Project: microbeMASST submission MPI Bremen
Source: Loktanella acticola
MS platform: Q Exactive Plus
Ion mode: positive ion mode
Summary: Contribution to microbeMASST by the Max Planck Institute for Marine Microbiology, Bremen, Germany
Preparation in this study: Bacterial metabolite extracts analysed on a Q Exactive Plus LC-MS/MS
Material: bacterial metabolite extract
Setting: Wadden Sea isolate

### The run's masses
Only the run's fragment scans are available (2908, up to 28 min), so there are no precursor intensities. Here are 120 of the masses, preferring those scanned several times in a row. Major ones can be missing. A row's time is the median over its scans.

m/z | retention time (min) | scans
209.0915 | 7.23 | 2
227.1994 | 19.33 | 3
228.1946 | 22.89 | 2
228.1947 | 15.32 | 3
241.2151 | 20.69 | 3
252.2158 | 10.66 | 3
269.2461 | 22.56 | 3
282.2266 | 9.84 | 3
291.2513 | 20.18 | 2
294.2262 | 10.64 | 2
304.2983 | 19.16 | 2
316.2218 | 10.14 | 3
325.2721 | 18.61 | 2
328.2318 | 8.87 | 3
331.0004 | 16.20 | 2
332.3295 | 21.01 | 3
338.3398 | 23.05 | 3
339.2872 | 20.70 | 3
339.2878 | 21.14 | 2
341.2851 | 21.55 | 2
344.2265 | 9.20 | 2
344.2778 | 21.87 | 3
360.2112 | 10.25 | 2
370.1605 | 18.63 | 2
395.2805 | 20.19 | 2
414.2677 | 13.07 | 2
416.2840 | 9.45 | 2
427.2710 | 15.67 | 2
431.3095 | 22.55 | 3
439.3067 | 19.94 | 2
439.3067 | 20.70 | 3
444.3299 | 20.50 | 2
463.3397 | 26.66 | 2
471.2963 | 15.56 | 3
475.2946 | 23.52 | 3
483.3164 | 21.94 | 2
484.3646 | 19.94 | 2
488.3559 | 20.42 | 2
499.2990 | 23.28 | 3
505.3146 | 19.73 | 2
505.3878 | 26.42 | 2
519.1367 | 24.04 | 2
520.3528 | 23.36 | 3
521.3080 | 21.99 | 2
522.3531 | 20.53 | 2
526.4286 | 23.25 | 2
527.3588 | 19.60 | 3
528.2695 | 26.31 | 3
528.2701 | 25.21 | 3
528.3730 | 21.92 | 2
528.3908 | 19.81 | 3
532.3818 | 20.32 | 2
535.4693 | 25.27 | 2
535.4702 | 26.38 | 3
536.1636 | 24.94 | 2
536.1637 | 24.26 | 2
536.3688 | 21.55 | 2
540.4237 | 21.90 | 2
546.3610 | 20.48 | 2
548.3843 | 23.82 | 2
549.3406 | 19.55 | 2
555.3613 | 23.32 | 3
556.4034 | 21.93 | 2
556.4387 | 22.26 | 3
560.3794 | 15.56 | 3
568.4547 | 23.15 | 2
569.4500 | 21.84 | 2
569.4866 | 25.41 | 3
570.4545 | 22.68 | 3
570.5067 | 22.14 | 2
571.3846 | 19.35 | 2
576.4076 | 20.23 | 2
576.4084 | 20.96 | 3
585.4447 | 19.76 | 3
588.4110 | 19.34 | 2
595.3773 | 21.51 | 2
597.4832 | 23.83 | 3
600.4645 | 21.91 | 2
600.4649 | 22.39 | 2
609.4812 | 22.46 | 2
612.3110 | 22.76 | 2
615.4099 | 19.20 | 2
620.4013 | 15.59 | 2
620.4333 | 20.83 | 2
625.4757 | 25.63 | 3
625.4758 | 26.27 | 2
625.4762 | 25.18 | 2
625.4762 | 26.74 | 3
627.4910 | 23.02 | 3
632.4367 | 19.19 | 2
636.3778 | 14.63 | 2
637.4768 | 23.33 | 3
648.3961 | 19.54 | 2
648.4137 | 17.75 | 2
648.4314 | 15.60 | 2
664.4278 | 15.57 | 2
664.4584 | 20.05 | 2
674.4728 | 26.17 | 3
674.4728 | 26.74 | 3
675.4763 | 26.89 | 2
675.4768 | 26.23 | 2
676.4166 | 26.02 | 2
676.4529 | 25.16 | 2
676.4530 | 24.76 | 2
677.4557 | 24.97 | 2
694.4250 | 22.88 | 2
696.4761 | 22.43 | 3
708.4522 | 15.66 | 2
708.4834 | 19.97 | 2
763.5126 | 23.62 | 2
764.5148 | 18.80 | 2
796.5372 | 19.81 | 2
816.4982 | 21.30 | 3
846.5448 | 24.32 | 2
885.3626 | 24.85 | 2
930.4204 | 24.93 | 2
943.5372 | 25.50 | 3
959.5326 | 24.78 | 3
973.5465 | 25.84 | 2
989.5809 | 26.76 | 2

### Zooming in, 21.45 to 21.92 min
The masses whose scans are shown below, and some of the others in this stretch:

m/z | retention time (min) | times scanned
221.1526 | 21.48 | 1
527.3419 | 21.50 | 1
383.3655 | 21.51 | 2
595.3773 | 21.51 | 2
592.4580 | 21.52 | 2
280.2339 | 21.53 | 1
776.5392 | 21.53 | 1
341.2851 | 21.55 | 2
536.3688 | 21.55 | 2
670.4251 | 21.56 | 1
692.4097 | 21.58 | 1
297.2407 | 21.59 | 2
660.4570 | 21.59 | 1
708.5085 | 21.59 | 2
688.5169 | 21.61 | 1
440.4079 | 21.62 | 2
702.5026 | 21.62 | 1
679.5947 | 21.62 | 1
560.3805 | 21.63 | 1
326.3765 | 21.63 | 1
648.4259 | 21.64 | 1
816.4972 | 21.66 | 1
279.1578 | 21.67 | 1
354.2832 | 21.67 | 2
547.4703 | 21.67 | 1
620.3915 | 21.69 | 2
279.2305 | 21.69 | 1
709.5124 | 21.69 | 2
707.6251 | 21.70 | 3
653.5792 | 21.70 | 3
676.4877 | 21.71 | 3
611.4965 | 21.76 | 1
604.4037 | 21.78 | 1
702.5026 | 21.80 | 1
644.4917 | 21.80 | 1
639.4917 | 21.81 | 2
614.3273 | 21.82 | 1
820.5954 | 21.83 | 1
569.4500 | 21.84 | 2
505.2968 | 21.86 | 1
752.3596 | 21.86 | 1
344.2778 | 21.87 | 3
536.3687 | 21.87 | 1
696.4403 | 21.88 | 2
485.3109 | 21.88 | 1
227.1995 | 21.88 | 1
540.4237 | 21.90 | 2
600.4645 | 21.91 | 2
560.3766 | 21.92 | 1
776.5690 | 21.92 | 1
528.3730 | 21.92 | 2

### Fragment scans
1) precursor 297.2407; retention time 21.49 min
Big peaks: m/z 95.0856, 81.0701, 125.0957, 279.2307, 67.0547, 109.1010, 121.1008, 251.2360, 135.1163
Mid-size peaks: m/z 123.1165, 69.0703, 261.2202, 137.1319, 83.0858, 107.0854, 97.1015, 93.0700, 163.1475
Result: Ion formula C18H33O3+; adduct and structure open. (p = 1.00).
Peaks: 67.0547: C5H7+; 69.0703: C5H9+; 81.0701: C6H9+; 83.0858: C6H11+; 93.0700: C7H9+; 95.0856: C7H11+; 97.1015: C7H13+; 107.0854: C8H11+; 109.1010: C8H13+; 121.1008: C9H13+; 123.1165: C9H15+; 125.0957: C8H13O+; 135.1163: C10H15+; 137.1319: C10H17+; 163.1475: C12H19+; 251.2360: C17H31O+ (CH2O2 lost); 261.2202: C18H29O+ (2 H2O lost); 279.2307: C18H31O2+ (H2O lost)

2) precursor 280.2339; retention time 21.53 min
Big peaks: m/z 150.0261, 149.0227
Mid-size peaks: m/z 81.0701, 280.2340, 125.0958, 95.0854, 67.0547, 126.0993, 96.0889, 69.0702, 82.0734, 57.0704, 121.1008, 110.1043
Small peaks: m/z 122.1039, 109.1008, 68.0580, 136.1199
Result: Small ions: 69.0702 C5H9+, 67.0547 C5H7+, 57.0704 C4H9+. Formula: undetermined. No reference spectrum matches.

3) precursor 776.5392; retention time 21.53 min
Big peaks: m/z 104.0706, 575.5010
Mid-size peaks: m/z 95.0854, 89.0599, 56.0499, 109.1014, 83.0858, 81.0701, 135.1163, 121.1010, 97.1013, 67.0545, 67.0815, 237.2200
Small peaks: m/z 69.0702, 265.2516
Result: Small ions: 135.1163 C10H15+, 121.1010 C9H13+, 109.1014 C8H13+, 104.0706 C4H10NO2+, 97.1013 C7H13+, 95.0854 C7H11+, 89.0599 C4H9O2+, 83.0858 C6H11+, 81.0701 C6H9+, 69.0702 C5H9+, 67.0545 C5H7+, 56.0499 C3H6N+. Formula: undetermined. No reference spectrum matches.

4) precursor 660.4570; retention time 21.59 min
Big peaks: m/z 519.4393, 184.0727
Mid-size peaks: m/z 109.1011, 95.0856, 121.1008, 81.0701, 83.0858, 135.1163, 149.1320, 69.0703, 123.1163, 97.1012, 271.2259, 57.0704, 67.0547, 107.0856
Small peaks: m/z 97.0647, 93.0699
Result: Ion formula C35H67NO8P+; adduct and structure open. (p = 1.00).
Peaks: 57.0704: C4H9+; 67.0547: C5H7+; 69.0703: C5H9+; 81.0701: C6H9+; 83.0858: C6H11+; 93.0699: C7H9+; 95.0856: C7H11+; 97.0647: C6H9O+; 97.1012: C7H13+; 107.0856: C8H11+; 109.1011: C8H13+; 121.1008: C9H13+; 123.1163: C9H15+; 135.1163: C10H15+; 149.1320: C11H17+; 184.0727: C5H15NO4P+; 271.2259: C16H31O3+; 519.4393: C33H59O4+

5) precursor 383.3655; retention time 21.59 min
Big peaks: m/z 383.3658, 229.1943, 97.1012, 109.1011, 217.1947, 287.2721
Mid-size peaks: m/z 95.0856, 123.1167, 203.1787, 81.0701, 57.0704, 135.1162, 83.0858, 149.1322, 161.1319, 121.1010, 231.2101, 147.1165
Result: Ion formula C28H47+; adduct and structure open. (p = 0.97).
Peaks: 57.0704: C4H9+; 81.0701: C6H9+; 83.0858: C6H11+; 95.0856: C7H11+; 97.1012: C7H13+; 109.1011: C8H13+; 121.1010: C9H13+; 123.1167: C9H15+; 135.1162: C10H15+; 147.1165: C11H15+; 149.1322: C11H17+; 161.1319: C12H17+; 203.1787: C15H23+; 217.1947: C16H25+; 229.1943: C17H25+; 231.2101: C17H27+; 287.2721: C21H35+ (C7H12 lost); 383.3658: C28H47+ precursor

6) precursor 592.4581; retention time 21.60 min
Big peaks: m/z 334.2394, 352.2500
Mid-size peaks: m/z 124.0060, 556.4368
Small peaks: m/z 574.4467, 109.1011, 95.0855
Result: Likely formula C32H65NO6S ([M+H]+, ion C32H66NO6S+). (p = 0.96). Likely class: Fatty Acyls.
Peaks: 95.0855: C7H11+; 109.1011: C8H13+; 124.0060: C2H6NO3S+; 334.2394: C17H36NO3S+; 352.2500: C17H38NO4S+; 556.4368: C32H62NO4S+ (2 H2O lost)
Possible structures for C32H65NO6S [M+H]+ (probability): CC(C)CCCCCCCCCCCC(O)C(CS(=O)(=O)O)NC(=O)C(O)CCCCCCCCCCC(C)C 23%; CCCCCCCCCCCCCCC(O)C(CS(=O)(=O)O)NC(=O)C(O)CCCCCCCCCCCCC 3%; none of these 74%

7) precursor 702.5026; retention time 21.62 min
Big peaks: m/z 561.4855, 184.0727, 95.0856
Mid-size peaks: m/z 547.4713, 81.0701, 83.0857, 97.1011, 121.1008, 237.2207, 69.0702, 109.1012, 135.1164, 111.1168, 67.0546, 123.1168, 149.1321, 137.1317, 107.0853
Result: Ion formula C38H73NO8P+; adduct and structure open. (p = 1.00).
Peaks: 67.0546: C5H7+; 69.0702: C5H9+; 81.0701: C6H9+; 83.0857: C6H11+; 95.0856: C7H11+; 97.1011: C7H13+; 107.0853: C8H11+; 109.1012: C8H13+; 111.1168: C8H15+; 121.1008: C9H13+; 123.1168: C9H15+; 135.1164: C10H15+; 137.1317: C10H17+; 149.1321: C11H17+; 184.0727: C5H15NO4P+; 237.2207: C16H29O+; 547.4713: C35H63O4+; 561.4855: C36H65O4+

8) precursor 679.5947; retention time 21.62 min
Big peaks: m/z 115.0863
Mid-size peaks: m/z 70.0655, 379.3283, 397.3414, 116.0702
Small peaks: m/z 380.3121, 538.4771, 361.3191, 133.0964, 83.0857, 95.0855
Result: Likely formula C41H78N2O5 ([M+H]+, ion C41H79N2O5+). (p = 0.97).
Peaks: 70.0655: C4H8N+; 83.0857: C6H11+; 95.0855: C7H11+; 115.0863: C5H11N2O+; 116.0702: C5H10NO2+; 133.0964: C5H13N2O2+; 397.3414: C23H45N2O3+
Possible structures for C41H78N2O5 [M+H]+ (probability): CCCCCCCCC=CCCCCCCCC(=O)OC(CCCCCCCCCCCCCCC)CC(=O)NC(CCCN)C(=O)O (in silico) 13%; CCCCCCCCC=CCCCCCCCC(=O)OC(CCCCCCCCC)CCCCCCCC(=O)NC(CCCN)C(=O)O 6%; CCCCCCCCC=CCCCCCCCC(=O)OC(CCCCCC)CCCCCCCCCCC(=O)NC(CCCN)C(=O)O (in silico) 3%; none of these 78%

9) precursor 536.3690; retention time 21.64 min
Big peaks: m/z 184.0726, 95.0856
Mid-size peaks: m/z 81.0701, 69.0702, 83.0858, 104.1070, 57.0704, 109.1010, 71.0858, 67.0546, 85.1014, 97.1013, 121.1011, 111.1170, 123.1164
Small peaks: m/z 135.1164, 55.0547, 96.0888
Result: lysophosphatidylcholine; LPC 19:1; C27H54NO7P; [M+H]+.
Peaks: 55.0547: C4H7+; 57.0704: C4H9+; 67.0546: C5H7+; 69.0702: C5H9+; 71.0858: C5H11+; 81.0701: C6H9+; 83.0858: C6H11+; 85.1014: C6H13+; 95.0856: C7H11+; 97.1013: C7H13+; 104.1070: C5H14NO+; 109.1010: C8H13+; 111.1170: C8H15+; 121.1011: C9H13+; 123.1164: C9H15+; 135.1164: C10H15+; 184.0726: C5H15NO4P+

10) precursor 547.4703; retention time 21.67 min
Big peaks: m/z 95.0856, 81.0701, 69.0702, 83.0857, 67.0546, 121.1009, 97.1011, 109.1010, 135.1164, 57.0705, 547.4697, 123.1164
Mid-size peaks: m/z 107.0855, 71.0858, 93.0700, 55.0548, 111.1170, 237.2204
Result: Ion formula C35H63O4+; adduct and structure open. (p = 0.99). Likely class: Glycerolipids.
Peaks: 55.0548: C4H7+; 57.0705: C4H9+; 67.0546: C5H7+; 69.0702: C5H9+; 71.0858: C5H11+; 81.0701: C6H9+; 83.0857: C6H11+; 93.0700: C7H9+; 95.0856: C7H11+; 97.1011: C7H13+; 107.0855: C8H11+; 109.1010: C8H13+; 111.1170: C8H15+; 121.1009: C9H13+; 123.1164: C9H15+; 135.1164: C10H15+; 237.2204: C16H29O+; 547.4697: C35H63O4+ precursor

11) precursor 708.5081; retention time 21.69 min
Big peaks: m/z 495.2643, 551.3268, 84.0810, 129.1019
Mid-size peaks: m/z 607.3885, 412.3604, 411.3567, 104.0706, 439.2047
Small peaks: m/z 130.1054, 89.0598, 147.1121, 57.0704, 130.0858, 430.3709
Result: Small ions: 147.1121 C6H15N2O2+, 129.1019 C6H13N2O+, 104.0706 C4H10NO2+, 89.0598 C4H9O2+, 84.0810 C5H10N+, 57.0704 C4H9+. Formula: undetermined. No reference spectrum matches.

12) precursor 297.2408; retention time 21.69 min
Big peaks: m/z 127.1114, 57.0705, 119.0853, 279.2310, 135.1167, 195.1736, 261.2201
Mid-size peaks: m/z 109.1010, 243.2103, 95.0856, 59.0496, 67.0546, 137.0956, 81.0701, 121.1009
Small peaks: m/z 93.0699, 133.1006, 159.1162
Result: Tentatively the lipid FA 18:2;O (C18H32O3, [M+H]+). (p = 0.50).
Peaks: 57.0705: C4H9+; 59.0496: C3H7O+; 67.0546: C5H7+; 81.0701: C6H9+; 93.0699: C7H9+; 95.0856: C7H11+; 109.1010: C8H13+; 119.0853: C9H11+; 121.1009: C9H13+; 127.1114: C8H15O+; 133.1006: C10H13+; 135.1167: C10H15+; 137.0956: C9H13O+; 159.1162: C12H15+; 195.1736: C13H23O+; 243.2103: C18H27+ (3 H2O lost); 261.2201: C18H29O+ (2 H2O lost); 279.2310: C18H31O2+ (H2O lost)

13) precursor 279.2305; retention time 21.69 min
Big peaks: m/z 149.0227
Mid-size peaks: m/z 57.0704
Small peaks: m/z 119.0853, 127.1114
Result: Ion formula C18H31O2+; adduct and structure open. Some main peaks are unassigned, so the spectrum may be mixed.

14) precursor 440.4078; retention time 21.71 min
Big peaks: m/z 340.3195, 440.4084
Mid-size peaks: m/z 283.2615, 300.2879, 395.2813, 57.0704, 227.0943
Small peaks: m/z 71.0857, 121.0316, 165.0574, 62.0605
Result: Likely formula C27H53NO3 ([M+H]+, ion C27H54NO3+). (p = 0.93).
Peaks: 57.0704: C4H9+; 62.0605: C2H8NO+; 71.0857: C5H11+; 340.3195: C21H42NO2+; 440.4084: C27H54NO3+ precursor
Possible structures for C27H53NO3 [M+H]+ (probability): CCCCCCCCCCCCCCCC(=O)OCCN1C(C)(C)CC(O)CC1(C)C (in silico) 20%; none of these 80%

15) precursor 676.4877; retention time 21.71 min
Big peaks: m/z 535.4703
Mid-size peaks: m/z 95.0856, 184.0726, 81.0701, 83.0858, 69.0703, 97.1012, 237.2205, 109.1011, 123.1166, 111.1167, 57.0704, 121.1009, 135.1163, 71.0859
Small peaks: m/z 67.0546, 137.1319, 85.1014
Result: Ion formula C36H71NO8P+; adduct and structure open. (p = 1.00). Likely class: Glycerophospholipids.
Peaks: 57.0704: C4H9+; 67.0546: C5H7+; 69.0703: C5H9+; 71.0859: C5H11+; 81.0701: C6H9+; 83.0858: C6H11+; 85.1014: C6H13+; 95.0856: C7H11+; 97.1012: C7H13+; 109.1011: C8H13+; 111.1167: C8H15+; 121.1009: C9H13+; 123.1166: C9H15+; 135.1163: C10H15+; 137.1319: C10H17+; 184.0726: C5H15NO4P+; 237.2205: C16H29O+; 535.4703: C34H63O4+

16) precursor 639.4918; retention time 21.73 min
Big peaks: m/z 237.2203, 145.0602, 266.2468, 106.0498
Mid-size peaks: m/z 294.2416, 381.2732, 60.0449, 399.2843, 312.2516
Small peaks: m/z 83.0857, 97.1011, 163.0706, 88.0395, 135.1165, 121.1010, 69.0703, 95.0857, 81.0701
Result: Likely formula C36H66N2O7 ([M+H]+, ion C36H67N2O7+). (p = 1.00).
Peaks: 60.0449: C2H6NO+; 69.0703: C5H9+; 81.0701: C6H9+; 83.0857: C6H11+; 88.0395: C3H6NO2+; 95.0857: C7H11+; 97.1011: C7H13+; 106.0498: C3H8NO3+; 121.1010: C9H13+; 135.1165: C10H15+; 145.0602: C5H9N2O3+; 163.0706: C5H11N2O4+; 237.2203: C16H29O+; 266.2468: C17H32NO+; 294.2416: C18H32NO2+; 312.2516: C18H34NO3+; 381.2732: C21H37N2O4+; 399.2843: C21H39N2O5+

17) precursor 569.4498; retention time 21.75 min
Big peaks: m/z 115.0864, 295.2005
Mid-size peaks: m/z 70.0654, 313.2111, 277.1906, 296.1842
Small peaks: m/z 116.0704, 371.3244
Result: Likely formula C32H60N2O6 ([M+H]+, ion C32H61N2O6+). This scan alone may not settle the call. (p = 0.87).
Peaks: 70.0654: C4H8N+; 115.0864: C5H11N2O+; 116.0704: C5H10NO2+; 277.1906: C16H25N2O2+; 295.2005: C16H27N2O3+; 296.1842: C16H26NO4+; 313.2111: C16H29N2O4+

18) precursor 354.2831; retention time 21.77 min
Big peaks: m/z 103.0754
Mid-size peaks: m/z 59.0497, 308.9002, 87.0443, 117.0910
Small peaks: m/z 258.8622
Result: Likely formula C17H36O6 ([M+NH4]+, ion C17H40NO6+). (p = 0.92).
Peaks: 59.0497: C3H7O+; 87.0443: C4H7O2+; 103.0754: C5H11O2+; 117.0910: C6H13O2+
Possible structures for C17H36O6 [M+NH4]+ (probability): CCCCOCCOCCOCOCCOCCOCCCC 33%; none of these 67%

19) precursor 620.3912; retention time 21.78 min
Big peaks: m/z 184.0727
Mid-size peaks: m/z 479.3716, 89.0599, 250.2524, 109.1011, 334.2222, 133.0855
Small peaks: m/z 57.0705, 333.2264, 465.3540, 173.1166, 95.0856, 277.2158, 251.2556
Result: Tentative composition C31H59NO9P+. (p = 0.89). Likely class: Glycerophospholipids.
Peaks: 57.0705: C4H9+; 95.0856: C7H11+; 109.1011: C8H13+; 173.1166: C9H17O3+; 184.0727: C5H15NO4P+; 250.2524: C17H32N+; 277.2158: C18H29O2+; 333.2264: C17H33O6+; 334.2222: C16H32NO6+; 479.3716: C29H51O5+

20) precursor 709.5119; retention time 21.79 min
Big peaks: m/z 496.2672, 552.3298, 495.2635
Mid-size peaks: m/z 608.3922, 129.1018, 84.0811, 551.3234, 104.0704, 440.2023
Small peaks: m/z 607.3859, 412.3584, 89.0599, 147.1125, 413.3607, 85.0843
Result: Small ions: 129.1018 C6H13N2O+, 104.0704 C4H10NO2+, 84.0811 C5H10N+. Formula: undetermined. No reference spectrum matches.

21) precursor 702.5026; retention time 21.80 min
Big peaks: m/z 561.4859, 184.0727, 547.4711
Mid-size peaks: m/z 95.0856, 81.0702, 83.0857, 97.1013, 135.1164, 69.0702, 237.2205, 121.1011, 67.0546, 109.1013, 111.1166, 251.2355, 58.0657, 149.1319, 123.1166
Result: Ion formula C38H73NO8P+; adduct and structure open. (p = 1.00).
Peaks: 58.0657: C3H8N+; 67.0546: C5H7+; 69.0702: C5H9+; 81.0702: C6H9+; 83.0857: C6H11+; 95.0856: C7H11+; 97.1013: C7H13+; 109.1013: C8H13+; 111.1166: C8H15+; 121.1011: C9H13+; 123.1166: C9H15+; 135.1164: C10H15+; 149.1319: C11H17+; 184.0727: C5H15NO4P+; 237.2205: C16H29O+; 547.4711: C35H63O4+; 561.4859: C36H65O4+

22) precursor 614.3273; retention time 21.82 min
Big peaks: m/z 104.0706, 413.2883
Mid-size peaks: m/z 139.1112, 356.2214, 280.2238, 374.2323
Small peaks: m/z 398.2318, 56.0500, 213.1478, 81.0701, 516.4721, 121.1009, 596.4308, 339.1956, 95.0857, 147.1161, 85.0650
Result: Tentative composition C27H53NO12P+. This spectrum alone may not be enough to confirm it. (p = 0.55).
Peaks: 81.0701: C6H9+; 85.0650: C5H9O+; 95.0857: C7H11+; 121.1009: C9H13+; 139.1112: C9H15O+; 147.1161: C11H15+; 213.1478: C12H21O3+; 413.2883: C23H41O6+

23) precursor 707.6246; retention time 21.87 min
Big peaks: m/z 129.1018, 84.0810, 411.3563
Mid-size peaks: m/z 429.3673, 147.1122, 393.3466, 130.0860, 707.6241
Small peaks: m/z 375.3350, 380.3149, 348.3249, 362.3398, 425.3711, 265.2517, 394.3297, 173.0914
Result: Tentative composition C43H83N2O5+. (p = 0.78).
Peaks: 84.0810: C5H10N+; 129.1018: C6H13N2O+; 130.0860: C6H12NO2+; 147.1122: C6H15N2O2+; 173.0914: C7H13N2O3+; 265.2517: C18H33O+; 348.3249: C23H42NO+; 362.3398: C24H44NO+; 375.3350: C24H43N2O+; 380.3149: C23H42NO3+; 393.3466: C24H45N2O2+; 394.3297: C24H44NO3+; 411.3563: C24H47N2O3+; 429.3673: C24H49N2O4+; 707.6241: C43H83N2O5+ precursor

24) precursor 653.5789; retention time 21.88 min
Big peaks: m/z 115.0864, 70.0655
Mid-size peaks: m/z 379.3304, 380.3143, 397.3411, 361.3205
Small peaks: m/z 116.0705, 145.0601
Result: Likely formula C39H76N2O5 ([M+H]+, ion C39H77N2O5+). (p = 1.00).
Peaks: 70.0655: C4H8N+; 115.0864: C5H11N2O+; 116.0705: C5H10NO2+; 145.0601: C5H9N2O3+; 379.3304: C23H43N2O2+; 380.3143: C23H42NO3+; 397.3411: C23H45N2O3+
Possible structures for C39H76N2O5 [M+H]+ (probability): CCCCCCCCCCCCCCCC(=O)OC(CCCCCCCCCCCCCCC)CC(=O)NC(CCCN)C(=O)O 45%; none of these 55%

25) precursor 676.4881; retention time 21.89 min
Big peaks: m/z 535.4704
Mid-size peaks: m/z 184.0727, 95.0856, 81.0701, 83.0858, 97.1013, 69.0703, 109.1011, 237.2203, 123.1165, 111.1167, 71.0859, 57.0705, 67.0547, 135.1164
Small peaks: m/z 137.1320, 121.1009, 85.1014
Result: Ion formula C36H71NO8P+; adduct and structure open. (p = 1.00). Likely class: Glycerophospholipids.
Peaks: 57.0705: C4H9+; 67.0547: C5H7+; 69.0703: C5H9+; 71.0859: C5H11+; 81.0701: C6H9+; 83.0858: C6H11+; 85.1014: C6H13+; 95.0856: C7H11+; 97.1013: C7H13+; 109.1011: C8H13+; 111.1167: C8H15+; 121.1009: C9H13+; 123.1165: C9H15+; 135.1164: C10H15+; 137.1320: C10H17+; 184.0727: C5H15NO4P+; 237.2203: C16H29O+; 535.4704: C34H63O4+

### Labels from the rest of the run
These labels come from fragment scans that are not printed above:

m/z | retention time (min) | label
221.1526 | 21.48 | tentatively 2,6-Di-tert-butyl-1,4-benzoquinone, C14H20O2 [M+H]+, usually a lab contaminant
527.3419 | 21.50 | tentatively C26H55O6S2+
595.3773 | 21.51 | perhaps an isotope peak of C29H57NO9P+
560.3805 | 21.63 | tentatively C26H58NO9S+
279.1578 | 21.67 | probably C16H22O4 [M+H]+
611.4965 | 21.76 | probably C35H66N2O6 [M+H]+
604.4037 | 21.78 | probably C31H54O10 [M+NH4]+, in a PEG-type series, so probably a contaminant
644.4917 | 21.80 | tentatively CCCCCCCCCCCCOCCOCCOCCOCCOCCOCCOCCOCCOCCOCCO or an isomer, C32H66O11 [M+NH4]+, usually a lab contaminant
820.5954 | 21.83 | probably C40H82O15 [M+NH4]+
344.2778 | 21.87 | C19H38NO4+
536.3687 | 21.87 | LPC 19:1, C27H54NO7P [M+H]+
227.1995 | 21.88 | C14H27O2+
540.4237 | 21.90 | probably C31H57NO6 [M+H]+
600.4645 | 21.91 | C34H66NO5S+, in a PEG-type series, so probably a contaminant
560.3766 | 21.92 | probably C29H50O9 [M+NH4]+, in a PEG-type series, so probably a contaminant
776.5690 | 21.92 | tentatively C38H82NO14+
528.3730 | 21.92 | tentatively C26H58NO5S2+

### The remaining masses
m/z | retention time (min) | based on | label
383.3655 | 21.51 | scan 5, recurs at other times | C28H47+ (perhaps background, or a peak's tail)
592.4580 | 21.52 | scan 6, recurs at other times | probably C32H65NO6S [M+H]+ (perhaps background, or a peak's tail)
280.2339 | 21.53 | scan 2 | unlabelled
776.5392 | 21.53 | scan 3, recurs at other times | unlabelled (perhaps background, or a peak's tail)
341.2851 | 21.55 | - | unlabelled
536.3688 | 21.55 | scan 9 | LPC 19:1, C27H54NO7P [M+H]+
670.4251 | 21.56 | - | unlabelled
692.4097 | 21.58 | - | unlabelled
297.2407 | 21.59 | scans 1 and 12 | tentatively FA 18:2;O, C18H32O3 [M+H]+
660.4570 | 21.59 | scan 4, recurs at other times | C35H67NO8P+ (perhaps background, or a peak's tail)
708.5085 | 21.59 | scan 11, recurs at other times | unlabelled (perhaps background, or a peak's tail)
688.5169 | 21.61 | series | probably an ethoxylated polymer, one of a series 44.026 Da apart in neutral mass
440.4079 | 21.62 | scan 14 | probably C27H53NO3 [M+H]+
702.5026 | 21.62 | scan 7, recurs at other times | C38H73NO8P+ (perhaps background, or a peak's tail)
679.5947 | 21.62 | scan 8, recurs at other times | probably C41H78N2O5 [M+H]+ (perhaps background, or a peak's tail)
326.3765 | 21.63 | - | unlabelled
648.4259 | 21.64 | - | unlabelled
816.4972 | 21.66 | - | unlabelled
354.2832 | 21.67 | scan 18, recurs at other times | probably C17H36O6 [M+NH4]+ (perhaps background, or a peak's tail)
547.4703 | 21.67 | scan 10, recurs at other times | C35H63O4+ (perhaps background, or a peak's tail)
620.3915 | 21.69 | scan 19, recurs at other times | tentatively C31H59NO9P+ (perhaps background, or a peak's tail)
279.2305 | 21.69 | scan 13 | probably C18H31O2+ (the spectrum may be mixed)
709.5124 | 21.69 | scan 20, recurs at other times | unlabelled (perhaps background, or a peak's tail)
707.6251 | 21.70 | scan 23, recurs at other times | tentatively C43H83N2O5+ (perhaps background, or a peak's tail)
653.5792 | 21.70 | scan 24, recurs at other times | probably C39H76N2O5 [M+H]+ (perhaps background, or a peak's tail)
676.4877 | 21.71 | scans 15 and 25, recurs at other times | C36H71NO8P+ (perhaps background, or a peak's tail)
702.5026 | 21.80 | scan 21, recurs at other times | C38H73NO8P+ (perhaps background, or a peak's tail)
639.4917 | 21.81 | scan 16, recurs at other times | probably C36H66N2O7 [M+H]+ (perhaps background, or a peak's tail)
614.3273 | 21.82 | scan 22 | tentatively C27H53NO12P+
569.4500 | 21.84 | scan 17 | probably C32H60N2O6 [M+H]+
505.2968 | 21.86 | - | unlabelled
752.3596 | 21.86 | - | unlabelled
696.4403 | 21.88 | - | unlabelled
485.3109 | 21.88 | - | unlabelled